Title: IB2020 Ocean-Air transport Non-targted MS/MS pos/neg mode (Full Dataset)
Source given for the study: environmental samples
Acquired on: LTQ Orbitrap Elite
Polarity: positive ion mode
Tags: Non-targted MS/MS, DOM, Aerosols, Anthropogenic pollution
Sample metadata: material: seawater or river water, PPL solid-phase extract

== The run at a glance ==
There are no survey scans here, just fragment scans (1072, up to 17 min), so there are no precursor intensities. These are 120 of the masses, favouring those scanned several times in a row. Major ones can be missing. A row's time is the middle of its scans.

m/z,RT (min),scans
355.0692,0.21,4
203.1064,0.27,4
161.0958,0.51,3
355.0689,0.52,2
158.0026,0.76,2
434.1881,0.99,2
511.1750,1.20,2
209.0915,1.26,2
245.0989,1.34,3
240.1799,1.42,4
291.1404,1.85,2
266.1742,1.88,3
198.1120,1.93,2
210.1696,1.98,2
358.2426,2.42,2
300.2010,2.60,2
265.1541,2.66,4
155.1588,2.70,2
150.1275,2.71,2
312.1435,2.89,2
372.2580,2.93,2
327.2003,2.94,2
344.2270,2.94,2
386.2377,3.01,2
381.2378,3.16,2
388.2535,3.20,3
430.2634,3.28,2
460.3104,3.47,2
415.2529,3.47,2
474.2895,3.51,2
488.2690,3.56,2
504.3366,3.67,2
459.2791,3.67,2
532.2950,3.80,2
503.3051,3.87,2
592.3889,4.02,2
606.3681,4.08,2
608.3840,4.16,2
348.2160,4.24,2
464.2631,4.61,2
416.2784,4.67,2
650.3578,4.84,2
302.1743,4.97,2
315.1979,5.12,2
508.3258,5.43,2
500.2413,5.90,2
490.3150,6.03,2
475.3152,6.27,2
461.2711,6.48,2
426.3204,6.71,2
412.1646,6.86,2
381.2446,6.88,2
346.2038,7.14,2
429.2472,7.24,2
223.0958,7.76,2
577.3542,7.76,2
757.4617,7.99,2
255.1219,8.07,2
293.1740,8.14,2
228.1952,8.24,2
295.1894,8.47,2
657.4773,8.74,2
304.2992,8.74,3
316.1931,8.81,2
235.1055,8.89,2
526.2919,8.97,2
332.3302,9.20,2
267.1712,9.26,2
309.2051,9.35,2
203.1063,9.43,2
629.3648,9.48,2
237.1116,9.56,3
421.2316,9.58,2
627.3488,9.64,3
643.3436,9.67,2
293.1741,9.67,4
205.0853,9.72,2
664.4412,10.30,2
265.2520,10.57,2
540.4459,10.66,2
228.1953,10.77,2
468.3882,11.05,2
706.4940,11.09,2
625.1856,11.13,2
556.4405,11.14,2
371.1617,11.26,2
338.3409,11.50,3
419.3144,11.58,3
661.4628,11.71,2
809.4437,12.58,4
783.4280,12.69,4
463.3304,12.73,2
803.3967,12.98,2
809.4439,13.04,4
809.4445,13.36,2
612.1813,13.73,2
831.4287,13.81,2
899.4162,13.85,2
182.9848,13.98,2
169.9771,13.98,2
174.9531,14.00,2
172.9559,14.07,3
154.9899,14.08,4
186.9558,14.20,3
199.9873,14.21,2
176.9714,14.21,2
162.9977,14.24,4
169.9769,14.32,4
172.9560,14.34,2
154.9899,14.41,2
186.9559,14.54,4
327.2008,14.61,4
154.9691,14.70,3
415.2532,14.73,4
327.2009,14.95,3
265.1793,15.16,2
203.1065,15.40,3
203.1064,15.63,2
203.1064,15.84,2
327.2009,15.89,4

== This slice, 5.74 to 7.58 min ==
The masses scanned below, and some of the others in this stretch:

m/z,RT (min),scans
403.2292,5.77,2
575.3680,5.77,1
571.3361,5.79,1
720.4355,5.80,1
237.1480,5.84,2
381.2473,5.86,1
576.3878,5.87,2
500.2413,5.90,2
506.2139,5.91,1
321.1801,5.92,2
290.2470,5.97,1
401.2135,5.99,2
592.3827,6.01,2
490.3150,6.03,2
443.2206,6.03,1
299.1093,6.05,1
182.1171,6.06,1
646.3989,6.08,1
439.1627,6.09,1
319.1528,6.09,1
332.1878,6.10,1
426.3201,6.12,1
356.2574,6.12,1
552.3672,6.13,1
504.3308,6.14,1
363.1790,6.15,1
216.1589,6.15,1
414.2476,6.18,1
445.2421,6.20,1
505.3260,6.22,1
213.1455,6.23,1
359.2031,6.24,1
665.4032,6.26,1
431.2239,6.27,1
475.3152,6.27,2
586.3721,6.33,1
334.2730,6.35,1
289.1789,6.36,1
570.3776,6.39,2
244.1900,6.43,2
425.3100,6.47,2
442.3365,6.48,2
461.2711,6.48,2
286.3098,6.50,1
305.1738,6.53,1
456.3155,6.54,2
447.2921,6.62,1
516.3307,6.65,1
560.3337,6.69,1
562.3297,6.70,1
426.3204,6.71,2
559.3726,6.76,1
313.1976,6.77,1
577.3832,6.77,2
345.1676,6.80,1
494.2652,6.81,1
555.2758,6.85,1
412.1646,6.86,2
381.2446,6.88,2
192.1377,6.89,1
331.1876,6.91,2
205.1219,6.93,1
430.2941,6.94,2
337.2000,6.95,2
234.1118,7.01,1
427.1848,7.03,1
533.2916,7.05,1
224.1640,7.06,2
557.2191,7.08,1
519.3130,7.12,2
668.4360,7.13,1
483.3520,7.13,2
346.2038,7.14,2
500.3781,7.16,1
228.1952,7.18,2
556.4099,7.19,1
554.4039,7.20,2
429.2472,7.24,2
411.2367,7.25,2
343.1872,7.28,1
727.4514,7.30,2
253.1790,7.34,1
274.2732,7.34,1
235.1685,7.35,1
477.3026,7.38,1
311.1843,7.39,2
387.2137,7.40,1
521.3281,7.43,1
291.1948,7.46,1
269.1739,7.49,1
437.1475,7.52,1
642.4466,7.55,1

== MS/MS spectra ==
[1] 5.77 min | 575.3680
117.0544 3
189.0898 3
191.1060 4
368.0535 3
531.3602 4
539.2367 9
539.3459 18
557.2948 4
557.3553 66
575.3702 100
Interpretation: Neutral losses: H2O to 557.3553, 2 H2O to 539.3459. Formula: undetermined. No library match.

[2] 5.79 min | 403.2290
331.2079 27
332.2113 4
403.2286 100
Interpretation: Likely formula C18H36O8 ([M+Na]+, ion C18H36NaO8+).

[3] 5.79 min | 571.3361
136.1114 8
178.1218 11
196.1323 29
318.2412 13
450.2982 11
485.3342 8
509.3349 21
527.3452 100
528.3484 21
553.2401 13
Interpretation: Neutral losses: CO2 to 527.3452. Fragments with one fitting formula: 136.1114 C9H14N+. Tentative formulas, best first: C32H47N2O7+ 0.46. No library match.

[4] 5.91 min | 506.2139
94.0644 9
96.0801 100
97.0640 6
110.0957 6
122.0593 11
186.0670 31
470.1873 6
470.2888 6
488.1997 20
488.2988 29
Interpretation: Fragments with one fitting formula: 122.0593 C7H8NO+, 110.0957 C7H12N+, 97.0640 C6H9O+, 96.0801 C6H10N+, 94.0644 C6H8N+. Formula: undetermined. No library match.

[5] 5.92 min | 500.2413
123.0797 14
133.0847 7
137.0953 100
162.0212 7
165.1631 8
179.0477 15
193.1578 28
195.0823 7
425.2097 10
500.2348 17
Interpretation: Likely formula C23H37N3O7S ([M+H]+, ion C23H38N3O7S+).

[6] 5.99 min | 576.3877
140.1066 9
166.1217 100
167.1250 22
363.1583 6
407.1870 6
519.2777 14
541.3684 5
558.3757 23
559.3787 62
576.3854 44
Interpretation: Neutral losses: H2O to 558.3757. Ion formula probably C33H54NO7+. This scan alone may not settle the call.

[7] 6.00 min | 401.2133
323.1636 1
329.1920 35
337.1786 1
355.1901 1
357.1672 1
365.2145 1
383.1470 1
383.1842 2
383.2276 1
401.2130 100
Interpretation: Likely formula C18H34O8 ([M+Na]+, ion C18H34NaO8+).
Chance of each structure for C18H34O8 [M+Na]+:
CCCCCCC(=O)OCCOCCOCCOCCOCCC(=O)O (0.19)
C=CC(=O)OCCOCCOCCOCCOCCOCCOC(C)C (0.05)
C=CC(=O)OCCOCCOCCOCCOCCOCCOCCC (0.03)
something else (0.73)

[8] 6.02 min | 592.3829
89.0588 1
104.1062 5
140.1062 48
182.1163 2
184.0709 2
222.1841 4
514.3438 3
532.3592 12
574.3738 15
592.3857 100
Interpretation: Neutral losses: C2H4O2 to 532.3592. Fragments with one fitting formula: 140.1062 C8H14NO+, 104.1062 C5H14NO+. Formula: undetermined. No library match.

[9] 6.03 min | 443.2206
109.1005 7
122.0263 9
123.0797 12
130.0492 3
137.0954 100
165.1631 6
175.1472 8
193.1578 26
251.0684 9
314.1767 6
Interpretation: Fragments with one fitting formula: 165.1631 C12H21+, 137.0954 C9H13O+, 123.0797 C8H11O+, 109.1005 C8H13+. Tentative formulas, best first: C21H35N2O6S+ 0.37. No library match. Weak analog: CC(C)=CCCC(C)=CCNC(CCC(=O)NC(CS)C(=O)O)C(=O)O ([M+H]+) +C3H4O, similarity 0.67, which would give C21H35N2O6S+.

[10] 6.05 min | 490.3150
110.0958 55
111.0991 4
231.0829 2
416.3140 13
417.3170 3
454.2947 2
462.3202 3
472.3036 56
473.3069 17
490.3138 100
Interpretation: Neutral losses: H2O to 472.3036, C2H2O3 to 416.3140. Ion formula probably C28H44NO6+.
Chance of each structure for C28H43NO6 [M+H]+:
Borrelidin, CC1CC(C)CC(C)C(O)C(C#N)=CC=CCC(C2CCCC2C(=O)O)OC(=O)CC(O)C(C)C1 (0.18)
something else (0.82)

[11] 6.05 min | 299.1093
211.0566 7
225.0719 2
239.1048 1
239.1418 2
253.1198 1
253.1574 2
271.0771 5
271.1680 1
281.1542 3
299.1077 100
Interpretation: Neutral losses: C2H4 to 271.0771. [M+Na]+ of C12H20O7; best candidate, uncertain: Triethyl citrate, CCOC(=O)CC(O)(CC(=O)OCC)C(=O)OCC.
Chance of each structure for C12H20O7 [M+Na]+:
Triethyl citrate, CCOC(=O)CC(O)(CC(=O)OCC)C(=O)OCC (0.58)
something else (0.42)

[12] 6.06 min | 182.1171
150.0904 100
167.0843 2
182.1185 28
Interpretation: Likely formula C10H15NO2 ([M+H]+, ion C10H16NO2+).

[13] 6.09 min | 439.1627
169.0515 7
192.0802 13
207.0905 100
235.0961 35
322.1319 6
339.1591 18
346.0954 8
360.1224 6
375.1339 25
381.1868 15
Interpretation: Likely formula C22H23ClN6O2 ([M+H]+, ion C22H24ClN6O2+).
Chance of each structure for C22H23ClN6O2 [M+H]+:
CCCC(O)c1nc(Cl)c(CO)n1Cc1ccc(-c2ccccc2-c2nn[nH]n2)cc1 (0.16)
CC(O)CCc1nc(Cl)c(CO)n1Cc1ccc(-c2ccccc2-c2nn[nH]n2)cc1 (0.14)
something else (0.70)

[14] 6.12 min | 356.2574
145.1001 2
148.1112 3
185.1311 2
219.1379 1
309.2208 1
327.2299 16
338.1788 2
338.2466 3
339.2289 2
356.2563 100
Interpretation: Neutral losses: NH3 to 339.2289, H2O to 338.2466. Likely formula C23H33NO2 ([M+H]+, ion C23H34NO2+).

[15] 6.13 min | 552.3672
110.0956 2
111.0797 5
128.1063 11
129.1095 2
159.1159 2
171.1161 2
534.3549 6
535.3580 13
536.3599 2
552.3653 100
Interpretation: Neutral losses: H2O to 534.3549. Fragments with one fitting formula: 171.1161 C13H15+, 159.1159 C12H15+, 128.1063 C7H14NO+, 111.0797 C7H11O+, 110.0956 C7H12N+. Formula: undetermined. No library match.

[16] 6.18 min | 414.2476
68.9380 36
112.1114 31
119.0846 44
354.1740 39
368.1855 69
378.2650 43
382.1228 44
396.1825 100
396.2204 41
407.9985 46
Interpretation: Ion formula probably C21H36NO7+. This scan alone may not settle the call.

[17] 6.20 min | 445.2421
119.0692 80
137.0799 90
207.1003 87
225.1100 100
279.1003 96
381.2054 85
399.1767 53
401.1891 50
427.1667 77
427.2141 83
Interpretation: Ion formula probably C22H37O9+. Another ion of the same compound would help confirm this.

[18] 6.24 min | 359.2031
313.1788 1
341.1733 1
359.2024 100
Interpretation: Composition C14H27N6O5+; not identified further. This scan alone may not settle the call.

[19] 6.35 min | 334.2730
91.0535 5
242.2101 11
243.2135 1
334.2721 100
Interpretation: Likely formula C21H36NO2 ([M]+, ion C21H36NO2+).
Chance of each structure for C21H36NO2 [M]+:
C[N+](C)(CCCCCCCCCCCC(=O)O)Cc1ccccc1 (in silico) (0.15)
benzyl-(2-decoxy-2-oxoethyl)-dimethylazanium, CCCCCCCCCCOC(=O)C[N+](C)(C)Cc1ccccc1 (0.05)
something else (0.80)

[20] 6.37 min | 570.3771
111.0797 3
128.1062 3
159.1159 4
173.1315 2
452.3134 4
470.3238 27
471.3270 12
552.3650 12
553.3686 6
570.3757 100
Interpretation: Composition C34H52NO6+; not identified further.

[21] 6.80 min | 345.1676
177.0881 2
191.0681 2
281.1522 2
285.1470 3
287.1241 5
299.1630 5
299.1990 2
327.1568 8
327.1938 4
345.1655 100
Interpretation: Composition C20H25O5+; not identified further.

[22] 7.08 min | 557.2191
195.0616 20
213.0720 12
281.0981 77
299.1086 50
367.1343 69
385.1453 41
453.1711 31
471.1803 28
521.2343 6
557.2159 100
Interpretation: [M+Na]+ of C24H38O13, probably CC(O)CC(=O)OC(C)CC(=O)OC(C)CC(=O)OC(C)CC(=O)OC(C)CC(=O)OC(C)CC(=O)O.
Chance of each structure for C24H38O13 [M+Na]+:
CC(O)CC(=O)OC(C)CC(=O)OC(C)CC(=O)OC(C)CC(=O)OC(C)CC(=O)OC(C)CC(=O)O (0.78)
something else (0.22)

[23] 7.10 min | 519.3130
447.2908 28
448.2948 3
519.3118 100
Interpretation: Likely formula C24H48O10 ([M+Na]+, ion C24H48NaO10+). Class: Carboxylic acids and derivatives.
Chance of each structure for C24H48O10 [M+Na]+:
CC(O)COC(C)COC(C)COC(C)COC(C)COC(C)COC(C)COCCC(=O)O (0.22)
CC(O)COC(C)COC(C)COC(C)COC(C)COC(C)COC(C)COC(C)C(=O)O (in silico) (0.04)
CCCCCCCOCCOCCOCCOCCOCCOCCOCCOCCC(=O)O (0.03)
CC(CO)OCC(C)OCC(C)OCC(C)OCC(C)OCC(C)OCC(C)OCCC(=O)O (in silico) (0.03)
something else (0.68)

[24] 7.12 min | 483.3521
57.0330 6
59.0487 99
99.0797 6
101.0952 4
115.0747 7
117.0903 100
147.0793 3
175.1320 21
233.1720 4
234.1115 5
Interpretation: Level 3: C24H50O9 | [M+H]+ | PPG (8) or isomer | CC(O)COC(C)COC(C)COC(C)COC(C)COC(C)COC(C)COC(C)CO

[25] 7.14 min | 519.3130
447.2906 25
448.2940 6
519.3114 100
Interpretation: Likely formula C24H48O10 ([M+Na]+, ion C24H48NaO10+).
Chance of each structure for C24H48O10 [M+Na]+:
CC(O)COC(C)COC(C)COC(C)COC(C)COC(C)COC(C)COCCC(=O)O (0.22)
CC(O)COC(C)COC(C)COC(C)COC(C)COC(C)COC(C)COC(C)C(=O)O (in silico) (0.04)
CCCCCCCOCCOCCOCCOCCOCCOCCOCCOCCC(=O)O (0.03)
CC(CO)OCC(C)OCC(C)OCC(C)OCC(C)OCC(C)OCC(C)OCCC(=O)O (in silico) (0.03)
something else (0.68)

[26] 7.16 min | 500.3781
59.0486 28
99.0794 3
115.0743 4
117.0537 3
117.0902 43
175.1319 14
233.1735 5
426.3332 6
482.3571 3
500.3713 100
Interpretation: Appears at about the same time as scan 24, and together they fit one molecule, C24H50O9, as [M+H]+ there and [M+NH4]+ here. Without that clue: Fragments with one fitting formula: 117.0902 C6H13O2+, 117.0537 C5H9O3+, 115.0743 C6H11O2+, 99.0794 C6H11O+, 59.0486 C3H7O+. Formula: undetermined. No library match.

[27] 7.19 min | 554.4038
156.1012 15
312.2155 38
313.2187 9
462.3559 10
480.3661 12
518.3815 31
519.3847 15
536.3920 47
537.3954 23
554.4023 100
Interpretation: Likely formula C31H55NO7 ([M+H]+, ion C31H56NO7+).

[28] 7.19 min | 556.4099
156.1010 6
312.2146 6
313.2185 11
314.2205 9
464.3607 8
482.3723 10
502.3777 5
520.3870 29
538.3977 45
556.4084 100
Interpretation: Neutral losses: H2O to 538.3977, 2 H2O to 520.3870. Ion formula probably C33H54N3O4+.

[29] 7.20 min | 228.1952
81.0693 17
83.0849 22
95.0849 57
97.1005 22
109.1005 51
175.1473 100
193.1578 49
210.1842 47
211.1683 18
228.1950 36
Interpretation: Composition C13H26NO2+; not identified further. Class: Fatty Acyls.

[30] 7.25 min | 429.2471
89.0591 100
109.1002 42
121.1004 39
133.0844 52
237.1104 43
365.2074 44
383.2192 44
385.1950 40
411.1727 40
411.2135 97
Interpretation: Ion formula probably C22H37O8+.

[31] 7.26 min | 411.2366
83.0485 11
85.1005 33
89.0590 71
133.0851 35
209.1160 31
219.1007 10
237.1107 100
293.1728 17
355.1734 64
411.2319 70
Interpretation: Neutral losses: C4H8 to 355.1734. Fragments with one fitting formula: 133.0851 C6H13O3+, 89.0590 C4H9O2+, 85.1005 C6H13+, 83.0485 C5H7O+. Commonly read as 133.0851 (polyethylene glycol unit), 89.0590 (polyethylene glycol unit), though other structures fit. Tentative formulas, best first: C22H35O7+ 0.78. The first would be C22H34O7 as [M+H]+. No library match.

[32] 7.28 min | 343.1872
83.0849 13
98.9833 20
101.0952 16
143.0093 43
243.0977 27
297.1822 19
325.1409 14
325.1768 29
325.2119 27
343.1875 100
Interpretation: [M+H]+ of C14H31O7P; best candidate, uncertain: bis(2-butoxyethyl) 2-hydroxyethyl phosphate, CCCCOCCOP(=O)(OCCO)OCCOCCCC.
Chance of each structure for C14H31O7P [M+H]+:
bis(2-butoxyethyl) 2-hydroxyethyl phosphate, CCCCOCCOP(=O)(OCCO)OCCOCCCC (0.58)
something else (0.42)

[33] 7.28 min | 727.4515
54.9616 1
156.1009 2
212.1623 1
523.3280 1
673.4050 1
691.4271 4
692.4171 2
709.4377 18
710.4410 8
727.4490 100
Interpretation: Neutral losses: H2O to 709.4377, 2 H2O to 691.4271. Likely formula C41H62N2O9 ([M+H]+, ion C41H63N2O9+).

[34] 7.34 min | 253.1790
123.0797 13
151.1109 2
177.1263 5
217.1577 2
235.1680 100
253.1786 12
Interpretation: Likely formula C15H24O3 ([M+H]+, ion C15H25O3+).
Chance of each structure for C15H24O3 [M+H]+:
CC1CCC(C(C)(O)CC2=CC(C)(C)CC2=O)O1 (0.18)
Pestabacillin B, CC1=CC(=O)CC(C)(C)C1CCC(C)CC(=O)O (0.04)
Tomentosin, 4-hydroxy-11,13-dihydro, CC(O)CCC1=CCC2C(CC1C)OC(=O)C2C (0.03)
Chondroterpene E, CC1C(=O)CC2(O)CC3(O)CC(C)(C)CC3C12C (0.03)
something else (0.72)

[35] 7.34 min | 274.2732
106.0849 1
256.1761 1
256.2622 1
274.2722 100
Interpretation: Neutral losses: H2O to 256.2622. Composition C16H36NO2+; not identified further.

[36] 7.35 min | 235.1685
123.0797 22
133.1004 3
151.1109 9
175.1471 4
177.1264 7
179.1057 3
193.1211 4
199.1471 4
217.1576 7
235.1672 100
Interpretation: Comes out with scan 34, and the two masses fit one molecule, C15H24O3, as [M+H]+ there and [M+H-H2O]+ here. So this ion is probably C15H23O2+.

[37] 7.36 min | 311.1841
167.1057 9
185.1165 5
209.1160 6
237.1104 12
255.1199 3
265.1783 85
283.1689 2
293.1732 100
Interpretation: Neutral losses: H2O to 293.1732, CH2O2 to 265.1783. Likely formula C17H26O5 ([M+H]+, ion C17H27O5+). This scan alone may not settle the call.

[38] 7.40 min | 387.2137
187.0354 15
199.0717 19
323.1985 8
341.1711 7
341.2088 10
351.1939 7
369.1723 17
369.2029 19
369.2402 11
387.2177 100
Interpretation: Neutral losses: H2O to 369.2029, C2H6O to 341.1711. Ion formula probably C21H32NaO5+. Another ion of the same compound would help confirm this.

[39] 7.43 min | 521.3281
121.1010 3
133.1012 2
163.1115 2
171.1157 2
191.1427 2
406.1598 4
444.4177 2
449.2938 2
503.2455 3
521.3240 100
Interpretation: Composition C24H50NaO10+; not identified further. Another ion of the same compound would help confirm this.

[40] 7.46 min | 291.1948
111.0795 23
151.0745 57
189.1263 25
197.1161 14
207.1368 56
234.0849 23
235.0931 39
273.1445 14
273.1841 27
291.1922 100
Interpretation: Composition C18H27O3+; not identified further.

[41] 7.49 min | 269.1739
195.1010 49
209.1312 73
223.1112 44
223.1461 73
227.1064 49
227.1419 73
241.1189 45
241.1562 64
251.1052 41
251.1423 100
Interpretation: Composition C15H25O4+; not identified further. This scan alone may not settle the call.

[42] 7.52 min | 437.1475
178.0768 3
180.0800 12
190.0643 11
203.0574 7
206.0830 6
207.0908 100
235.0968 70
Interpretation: Level 2: Losartan carboxylic acid | C22H21ClN6O2 | [M+H]+ | CCCCc1nc(Cl)c(C(=O)O)n1Cc1ccc(-c2ccccc2-c2nn[nH]n2)cc1

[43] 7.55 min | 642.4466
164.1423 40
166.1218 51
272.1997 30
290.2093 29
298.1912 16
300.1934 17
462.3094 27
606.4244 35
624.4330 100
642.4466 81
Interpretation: Neutral losses: H2O to 624.4330, 2 H2O to 606.4244. Ion formula probably C37H60N3O6+. This scan alone may not settle the call.

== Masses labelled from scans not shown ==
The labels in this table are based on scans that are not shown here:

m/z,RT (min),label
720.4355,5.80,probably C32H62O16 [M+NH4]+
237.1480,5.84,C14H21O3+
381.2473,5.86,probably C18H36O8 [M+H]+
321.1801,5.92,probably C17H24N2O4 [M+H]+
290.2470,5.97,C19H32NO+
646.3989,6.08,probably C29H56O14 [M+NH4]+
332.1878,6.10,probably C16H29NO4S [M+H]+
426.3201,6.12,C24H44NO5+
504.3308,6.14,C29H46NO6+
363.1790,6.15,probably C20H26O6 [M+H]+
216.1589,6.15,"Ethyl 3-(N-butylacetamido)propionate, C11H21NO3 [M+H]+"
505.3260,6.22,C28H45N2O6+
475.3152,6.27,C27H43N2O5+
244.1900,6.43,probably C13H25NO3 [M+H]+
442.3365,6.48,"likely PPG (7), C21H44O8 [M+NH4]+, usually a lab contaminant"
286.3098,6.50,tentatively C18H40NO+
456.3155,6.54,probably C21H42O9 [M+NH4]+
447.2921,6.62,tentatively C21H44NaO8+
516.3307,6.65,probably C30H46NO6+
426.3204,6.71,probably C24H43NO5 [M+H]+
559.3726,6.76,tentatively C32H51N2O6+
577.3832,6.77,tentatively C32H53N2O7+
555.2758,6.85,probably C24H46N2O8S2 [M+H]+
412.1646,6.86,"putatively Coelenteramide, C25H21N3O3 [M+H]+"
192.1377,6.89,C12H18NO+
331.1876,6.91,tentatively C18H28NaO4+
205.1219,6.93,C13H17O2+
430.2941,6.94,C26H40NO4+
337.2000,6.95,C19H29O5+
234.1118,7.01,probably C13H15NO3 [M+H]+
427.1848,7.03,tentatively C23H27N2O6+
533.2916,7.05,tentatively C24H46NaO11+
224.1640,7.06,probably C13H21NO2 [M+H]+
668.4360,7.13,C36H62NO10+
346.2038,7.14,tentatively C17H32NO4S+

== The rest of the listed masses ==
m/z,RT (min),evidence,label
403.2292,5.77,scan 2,probably C18H36O8 [M+Na]+
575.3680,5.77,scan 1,no label
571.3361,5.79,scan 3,no label
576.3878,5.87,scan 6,tentatively C33H54NO7+
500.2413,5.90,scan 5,probably C23H37N3O7S [M+H]+
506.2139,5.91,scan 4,no label
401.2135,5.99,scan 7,probably C18H34O8 [M+Na]+
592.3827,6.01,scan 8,no label
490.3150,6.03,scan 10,tentatively C28H44NO6+
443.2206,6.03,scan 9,no label
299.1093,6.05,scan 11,"tentatively Triethyl citrate, C12H20O7 [M+Na]+, usually a lab contaminant"
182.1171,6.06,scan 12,probably C10H15NO2 [M+H]+
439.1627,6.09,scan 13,probably C22H23ClN6O2 [M+H]+
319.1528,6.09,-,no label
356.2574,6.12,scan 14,probably C23H33NO2 [M+H]+
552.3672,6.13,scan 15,no label
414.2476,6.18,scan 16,tentatively C21H36NO7+
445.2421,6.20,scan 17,tentatively C22H37O9+
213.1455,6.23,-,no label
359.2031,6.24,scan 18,probably C14H27N6O5+
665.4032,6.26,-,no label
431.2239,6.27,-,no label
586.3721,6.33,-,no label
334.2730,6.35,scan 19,probably C21H36NO2 [M]+
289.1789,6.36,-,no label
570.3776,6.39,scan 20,C34H52NO6+
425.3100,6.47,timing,"probably [M+H]+ of the molecule that gives 442.3365 (likely PPG (7)), usually a lab contaminant"
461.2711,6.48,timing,probably [M+Na]+ of the molecule that gives 456.3155 (C21H42O9)
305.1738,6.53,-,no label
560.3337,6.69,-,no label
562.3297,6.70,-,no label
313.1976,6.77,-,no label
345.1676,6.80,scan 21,C20H25O5+
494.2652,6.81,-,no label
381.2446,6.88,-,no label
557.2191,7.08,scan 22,"likely CC(O)CC(=O)OC(C)CC(=O)OC(C)CC(=O)OC(C)CC(=O)OC(C)CC(=O)OC(C)CC(=O)O, C24H38O13 [M+Na]+, usually a lab contaminant"
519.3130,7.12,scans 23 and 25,probably C24H48O10 [M+Na]+
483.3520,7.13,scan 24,"tentatively PPG (8) or an isomer, C24H50O9 [M+H]+, usually a lab contaminant"
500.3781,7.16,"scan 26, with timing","probably [M+NH4]+ of the molecule that gives 483.3520 (tentatively PPG (8) or an isomer), usually a lab contaminant"
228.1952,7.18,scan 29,C13H26NO2+
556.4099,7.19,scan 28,tentatively C33H54N3O4+
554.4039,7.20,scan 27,probably C31H55NO7 [M+H]+
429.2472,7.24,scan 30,tentatively C22H37O8+
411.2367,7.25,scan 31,no label
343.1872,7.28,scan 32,"tentatively bis(2-butoxyethyl) 2-hydroxyethyl phosphate, C14H31O7P [M+H]+, usually a lab contaminant"
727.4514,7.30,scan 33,probably C41H62N2O9 [M+H]+
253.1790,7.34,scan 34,probably C15H24O3 [M+H]+
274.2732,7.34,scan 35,C16H36NO2+
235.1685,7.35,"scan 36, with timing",probably [M+H-H2O]+ of the molecule that gives 253.1790 (C15H24O3)
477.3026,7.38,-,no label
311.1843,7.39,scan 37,probably C17H26O5 [M+H]+
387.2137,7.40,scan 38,tentatively C21H32NaO5+
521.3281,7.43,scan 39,probably C24H50NaO10+
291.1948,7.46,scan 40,C18H27O3+
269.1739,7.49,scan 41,probably C15H25O4+
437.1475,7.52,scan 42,"putatively Losartan carboxylic acid, C22H21ClN6O2 [M+H]+"
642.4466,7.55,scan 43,tentatively C37H60N3O6+

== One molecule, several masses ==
- At 6.48 min, 2 masses probably come from one molecule, likely PPG (7) (C21H44O8), usually a lab contaminant: 442.3365 [M+NH4]+ and 425.3100 [M+H]+.
- At 6.54 min, 2 masses probably come from one molecule, C21H42O9: 456.3155 [M+NH4]+ and 461.2711 [M+Na]+.
- At 7.13 min, 2 masses probably come from one molecule, tentatively PPG (8) or an isomer (C24H50O9), usually a lab contaminant: 483.3520 [M+H]+ and 500.3781 [M+NH4]+.
- At 7.34 min, 2 masses probably come from one molecule, C15H24O3: 253.1790 [M+H]+ and 235.1685 [M+H-H2O]+.